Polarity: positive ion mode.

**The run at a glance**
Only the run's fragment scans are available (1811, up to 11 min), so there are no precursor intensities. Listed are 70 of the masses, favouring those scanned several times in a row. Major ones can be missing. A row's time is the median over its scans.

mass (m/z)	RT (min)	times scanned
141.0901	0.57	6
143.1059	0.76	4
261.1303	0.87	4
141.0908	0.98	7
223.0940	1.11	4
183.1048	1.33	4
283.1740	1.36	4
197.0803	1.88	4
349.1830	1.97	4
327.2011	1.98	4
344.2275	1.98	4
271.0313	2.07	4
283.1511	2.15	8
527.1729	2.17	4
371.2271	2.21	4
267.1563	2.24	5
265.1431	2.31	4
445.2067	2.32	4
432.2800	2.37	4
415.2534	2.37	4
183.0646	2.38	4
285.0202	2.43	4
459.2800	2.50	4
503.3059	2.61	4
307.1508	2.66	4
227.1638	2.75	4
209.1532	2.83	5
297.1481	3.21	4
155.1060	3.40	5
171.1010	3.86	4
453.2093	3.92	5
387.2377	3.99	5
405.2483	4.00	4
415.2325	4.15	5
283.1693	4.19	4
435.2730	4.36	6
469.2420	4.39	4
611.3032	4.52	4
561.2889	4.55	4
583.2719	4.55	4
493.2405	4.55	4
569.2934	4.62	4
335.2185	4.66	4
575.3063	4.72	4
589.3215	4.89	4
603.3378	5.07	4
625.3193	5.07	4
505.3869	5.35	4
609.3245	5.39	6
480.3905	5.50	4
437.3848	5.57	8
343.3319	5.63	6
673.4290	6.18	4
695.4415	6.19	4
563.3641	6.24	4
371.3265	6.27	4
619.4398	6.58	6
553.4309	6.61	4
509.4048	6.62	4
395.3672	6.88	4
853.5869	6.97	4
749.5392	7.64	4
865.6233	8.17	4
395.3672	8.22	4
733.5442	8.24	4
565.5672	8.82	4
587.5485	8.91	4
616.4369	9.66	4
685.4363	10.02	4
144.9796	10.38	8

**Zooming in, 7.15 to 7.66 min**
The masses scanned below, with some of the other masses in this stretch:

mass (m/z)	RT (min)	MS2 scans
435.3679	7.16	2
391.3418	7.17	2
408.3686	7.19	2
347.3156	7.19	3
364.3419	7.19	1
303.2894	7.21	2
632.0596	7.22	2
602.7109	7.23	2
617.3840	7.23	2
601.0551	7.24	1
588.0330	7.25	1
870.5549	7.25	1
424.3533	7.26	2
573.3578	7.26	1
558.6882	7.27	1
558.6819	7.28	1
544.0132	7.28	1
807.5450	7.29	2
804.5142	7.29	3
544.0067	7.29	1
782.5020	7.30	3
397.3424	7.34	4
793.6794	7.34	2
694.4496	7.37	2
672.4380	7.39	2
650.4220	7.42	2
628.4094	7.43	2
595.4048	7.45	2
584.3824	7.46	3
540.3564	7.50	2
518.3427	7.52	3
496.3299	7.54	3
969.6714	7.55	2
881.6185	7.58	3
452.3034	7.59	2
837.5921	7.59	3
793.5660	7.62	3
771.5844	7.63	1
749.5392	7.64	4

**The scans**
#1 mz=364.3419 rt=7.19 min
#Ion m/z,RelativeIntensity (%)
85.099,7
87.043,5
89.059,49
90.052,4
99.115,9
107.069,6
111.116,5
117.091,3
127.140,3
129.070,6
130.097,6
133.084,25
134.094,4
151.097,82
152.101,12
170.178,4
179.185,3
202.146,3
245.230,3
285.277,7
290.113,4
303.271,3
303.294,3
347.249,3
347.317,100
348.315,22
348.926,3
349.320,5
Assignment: Ion formula probably C20H46NO4+. A better scan would help confirm this.

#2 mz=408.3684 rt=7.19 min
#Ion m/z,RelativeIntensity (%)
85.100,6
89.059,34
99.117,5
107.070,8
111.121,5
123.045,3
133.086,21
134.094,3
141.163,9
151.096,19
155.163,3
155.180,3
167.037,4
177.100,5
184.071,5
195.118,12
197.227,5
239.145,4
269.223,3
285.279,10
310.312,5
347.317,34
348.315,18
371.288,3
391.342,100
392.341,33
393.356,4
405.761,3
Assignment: Ion formula C22H50NO5+; adduct and structure open. A better scan would help confirm this.

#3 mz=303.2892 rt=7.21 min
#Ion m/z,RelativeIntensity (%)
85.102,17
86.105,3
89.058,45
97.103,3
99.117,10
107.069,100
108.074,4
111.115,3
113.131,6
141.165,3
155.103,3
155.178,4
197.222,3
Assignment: Ion formula probably C18H39O3+. A better scan would help confirm this. (p = 0.77).
Chance of each structure for C18H38O3 [M+H]+: 2-(2-tetradecoxyethoxy)ethanol, CCCCCCCCCCCCCCOCCOCCO, p=0.10; 2-methoxy-3-tetradecoxypropan-1-ol, CCCCCCCCCCCCCCOCC(CO)OC, p=0.06; 2-(2-tetradecan-4-yloxyethoxy)ethanol, CCCCCCCCCCC(CCC)OCCOCCO, p=0.05; 2-(2-tetradecan-7-yloxyethoxy)ethanol, CCCCCCCC(CCCCCC)OCCOCCO, p=0.03; 2-[2-(8-ethyldodecan-6-yloxy)ethoxy]ethanol, CCCCCC(CC(CC)CCCC)OCCOCCO, p=0.03; other, p=0.73
Peak formulas, by exact mass: 85.102: C6H13+; 99.117: C7H15+; 107.069: C4H11O3+; 113.131: C8H17+; 155.178: C11H23+

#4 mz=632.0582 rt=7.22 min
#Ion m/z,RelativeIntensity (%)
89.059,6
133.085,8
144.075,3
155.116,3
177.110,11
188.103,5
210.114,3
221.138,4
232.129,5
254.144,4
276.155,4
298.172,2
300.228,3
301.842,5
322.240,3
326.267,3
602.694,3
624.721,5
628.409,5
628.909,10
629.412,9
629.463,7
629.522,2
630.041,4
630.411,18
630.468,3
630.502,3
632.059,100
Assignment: By mass alone: 144.075 C5H10N3O2+, 133.085 C6H13O3+, 89.059 C4H9O2+. No formula scored well. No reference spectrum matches.

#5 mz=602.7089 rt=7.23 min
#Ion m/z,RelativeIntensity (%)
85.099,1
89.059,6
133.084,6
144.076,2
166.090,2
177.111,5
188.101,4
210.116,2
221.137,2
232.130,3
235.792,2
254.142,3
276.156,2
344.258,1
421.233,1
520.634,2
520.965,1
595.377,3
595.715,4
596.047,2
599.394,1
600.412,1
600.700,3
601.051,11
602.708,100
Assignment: By mass alone: 144.076 C5H10N3O2+, 89.059 C4H9O2+. No formula scored well. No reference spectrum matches.

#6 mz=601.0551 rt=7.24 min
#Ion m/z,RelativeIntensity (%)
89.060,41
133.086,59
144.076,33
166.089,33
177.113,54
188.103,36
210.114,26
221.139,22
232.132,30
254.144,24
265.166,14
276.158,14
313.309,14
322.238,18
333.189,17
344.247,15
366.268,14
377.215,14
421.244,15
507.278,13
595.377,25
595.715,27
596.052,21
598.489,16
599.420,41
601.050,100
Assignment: By mass alone: 144.076 C5H10N3O2+, 133.086 C6H13O3+, 89.060 C4H9O2+. No formula scored well. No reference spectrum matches.

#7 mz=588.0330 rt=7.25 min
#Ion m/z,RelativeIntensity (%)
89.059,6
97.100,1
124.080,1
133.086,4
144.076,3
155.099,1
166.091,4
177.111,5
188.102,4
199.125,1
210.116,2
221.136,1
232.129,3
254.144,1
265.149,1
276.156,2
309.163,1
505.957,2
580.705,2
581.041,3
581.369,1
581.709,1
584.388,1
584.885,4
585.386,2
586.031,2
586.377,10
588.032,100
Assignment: By mass alone: 144.076 C5H10N3O2+, 133.086 C6H13O3+, 89.059 C4H9O2+. No formula scored well. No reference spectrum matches.

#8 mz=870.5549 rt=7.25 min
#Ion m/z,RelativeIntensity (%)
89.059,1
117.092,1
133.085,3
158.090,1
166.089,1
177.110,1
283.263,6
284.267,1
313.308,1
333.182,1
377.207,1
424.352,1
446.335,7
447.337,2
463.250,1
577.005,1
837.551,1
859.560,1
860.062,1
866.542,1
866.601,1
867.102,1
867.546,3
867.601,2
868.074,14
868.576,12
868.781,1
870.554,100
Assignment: By mass alone: 133.085 C6H13O3+, 89.059 C4H9O2+. No formula scored well. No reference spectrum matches.

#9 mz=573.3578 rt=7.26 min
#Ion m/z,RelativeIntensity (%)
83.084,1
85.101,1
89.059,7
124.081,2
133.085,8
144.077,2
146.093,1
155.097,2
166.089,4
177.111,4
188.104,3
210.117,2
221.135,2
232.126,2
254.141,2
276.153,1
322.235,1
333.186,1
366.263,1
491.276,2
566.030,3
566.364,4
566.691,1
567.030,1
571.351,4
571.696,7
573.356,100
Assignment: By mass alone: 133.085 C6H13O3+, 89.059 C4H9O2+, 85.101 C6H13+, 83.084 C6H11+. No formula scored well. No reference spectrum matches.

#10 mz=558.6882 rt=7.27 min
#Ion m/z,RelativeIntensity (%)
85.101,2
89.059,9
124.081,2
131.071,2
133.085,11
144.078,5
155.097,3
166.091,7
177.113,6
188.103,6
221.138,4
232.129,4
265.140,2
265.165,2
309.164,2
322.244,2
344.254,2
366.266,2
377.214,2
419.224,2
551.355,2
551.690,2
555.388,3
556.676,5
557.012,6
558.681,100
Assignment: By mass alone: 89.059 C4H9O2+, 85.101 C6H13+. No formula scored well. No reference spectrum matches.

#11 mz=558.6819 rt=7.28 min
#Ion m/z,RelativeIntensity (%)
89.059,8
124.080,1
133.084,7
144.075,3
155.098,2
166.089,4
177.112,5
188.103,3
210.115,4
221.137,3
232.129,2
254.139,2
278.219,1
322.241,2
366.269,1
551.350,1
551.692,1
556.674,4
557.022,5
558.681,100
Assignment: By mass alone: 144.075 C5H10N3O2+, 89.059 C4H9O2+. No formula scored well. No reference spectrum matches.

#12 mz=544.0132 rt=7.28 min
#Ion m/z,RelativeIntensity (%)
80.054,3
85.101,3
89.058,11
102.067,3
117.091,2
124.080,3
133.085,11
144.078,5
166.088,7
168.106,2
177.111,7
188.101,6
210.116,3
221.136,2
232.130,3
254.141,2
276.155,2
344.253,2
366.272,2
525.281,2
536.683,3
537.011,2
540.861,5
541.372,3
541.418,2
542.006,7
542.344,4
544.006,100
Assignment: By mass alone: 133.085 C6H13O3+, 117.091 C6H13O2+, 85.101 C6H13+. No formula scored well. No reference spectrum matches.

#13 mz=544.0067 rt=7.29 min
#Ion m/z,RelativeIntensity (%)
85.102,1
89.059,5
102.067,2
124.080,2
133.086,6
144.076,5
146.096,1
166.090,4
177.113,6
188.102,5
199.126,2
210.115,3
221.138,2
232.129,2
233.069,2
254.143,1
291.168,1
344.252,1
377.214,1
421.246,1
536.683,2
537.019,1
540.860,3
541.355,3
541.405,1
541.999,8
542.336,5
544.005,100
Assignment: By mass alone: 146.096 C10H12N+, 144.076 C5H10N3O2+, 89.059 C4H9O2+. No formula scored well. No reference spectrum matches.

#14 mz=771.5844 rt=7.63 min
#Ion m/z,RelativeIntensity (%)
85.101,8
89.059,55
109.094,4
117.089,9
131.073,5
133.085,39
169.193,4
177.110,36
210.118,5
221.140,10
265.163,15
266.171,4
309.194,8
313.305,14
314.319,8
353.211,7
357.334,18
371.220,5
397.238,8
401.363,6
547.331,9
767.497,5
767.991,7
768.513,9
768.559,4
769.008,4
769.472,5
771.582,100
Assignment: Likely formula C40H82O13 ([M+H]+, ion C40H83O13+). (p = 0.91).
Chance of each structure for C40H82O13 [M+H]+: CCCCCCCCCCCCCCCCOCCOCCOCCOCCOCCOCCOCCOCCOCCOCCOCCOCCO, p=0.27; other, p=0.73
Peak formulas, by exact mass: 85.101: C6H13+; 89.059: C4H9O2+; 133.085: C6H13O3+; 265.163: C12H25O6+; 357.334: C22H45O3+; 371.220: C23H31O4+; 547.331: C24H51O13+; 771.582: C40H83O13+ precursor

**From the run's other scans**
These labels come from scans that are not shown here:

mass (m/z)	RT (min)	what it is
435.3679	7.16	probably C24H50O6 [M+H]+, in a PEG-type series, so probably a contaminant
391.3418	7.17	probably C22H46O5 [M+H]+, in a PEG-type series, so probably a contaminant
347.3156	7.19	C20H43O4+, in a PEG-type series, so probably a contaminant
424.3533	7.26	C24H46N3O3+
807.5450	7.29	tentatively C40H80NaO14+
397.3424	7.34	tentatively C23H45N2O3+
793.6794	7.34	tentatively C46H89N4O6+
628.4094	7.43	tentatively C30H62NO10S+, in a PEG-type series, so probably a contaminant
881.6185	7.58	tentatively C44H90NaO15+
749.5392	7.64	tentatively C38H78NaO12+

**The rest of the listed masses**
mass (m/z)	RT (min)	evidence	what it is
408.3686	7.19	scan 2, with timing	probably [M+NH4]+ of the molecule that gives 391.3418 (C22H46O5), in a PEG-type series, so probably a contaminant
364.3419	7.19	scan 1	tentatively C20H46NO4+
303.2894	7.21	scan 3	tentatively C18H39O3+, in a PEG-type series, so probably a contaminant
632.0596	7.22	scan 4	not assigned
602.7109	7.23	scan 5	not assigned
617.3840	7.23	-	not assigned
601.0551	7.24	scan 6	not assigned
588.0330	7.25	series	probably a PEG-type polymer or detergent, one of a series 44.026 Da apart in neutral mass
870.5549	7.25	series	probably a PEG-type polymer or detergent, one of a series 44.026 Da apart in neutral mass
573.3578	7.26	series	probably a PEG-type polymer or detergent, one of a series 44.026 Da apart in neutral mass
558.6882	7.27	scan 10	not assigned
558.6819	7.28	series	probably a PEG-type polymer or detergent, one of a series 44.026 Da apart in neutral mass
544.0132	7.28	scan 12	not assigned
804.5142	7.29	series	probably a PEG-type polymer or detergent, one of a series 44.026 Da apart in neutral mass
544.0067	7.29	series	probably a PEG-type polymer or detergent, one of a series 44.026 Da apart in neutral mass
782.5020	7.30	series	probably a PEG-type polymer or detergent, one of a series 44.026 Da apart in neutral mass
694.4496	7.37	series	probably a PEG-type polymer or detergent, one of a series 44.026 Da apart in neutral mass
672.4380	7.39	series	probably a PEG-type polymer or detergent, one of a series 44.026 Da apart in neutral mass
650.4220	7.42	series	probably a PEG-type polymer or detergent, one of a series 44.026 Da apart in neutral mass
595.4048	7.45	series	probably a PEG-type polymer or detergent, one of a series 44.026 Da apart in neutral mass
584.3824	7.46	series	probably a PEG-type polymer or detergent, one of a series 44.026 Da apart in neutral mass
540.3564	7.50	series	probably a PEG-type polymer or detergent, one of a series 44.026 Da apart in neutral mass
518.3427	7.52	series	probably a PEG-type polymer or detergent, one of a series 44.026 Da apart in neutral mass
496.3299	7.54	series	probably a PEG-type polymer or detergent, one of a series 44.026 Da apart in neutral mass
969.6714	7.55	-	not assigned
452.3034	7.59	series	probably a PEG-type polymer or detergent, one of a series 44.026 Da apart in neutral mass
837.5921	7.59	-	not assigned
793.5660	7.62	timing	probably [M+Na]+ of the molecule that gives 771.5844 (C40H82O13)
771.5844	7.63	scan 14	probably C40H82O13 [M+H]+

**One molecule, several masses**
- At 7.17 min, 2 masses probably come from one molecule, C22H46O5, in a PEG-type series, so probably a contaminant: 391.3418 [M+H]+ and 408.3686 [M+NH4]+.
- At 7.63 min, 2 masses probably come from one molecule, C40H82O13: 771.5844 [M+H]+ and 793.5660 [M+Na]+.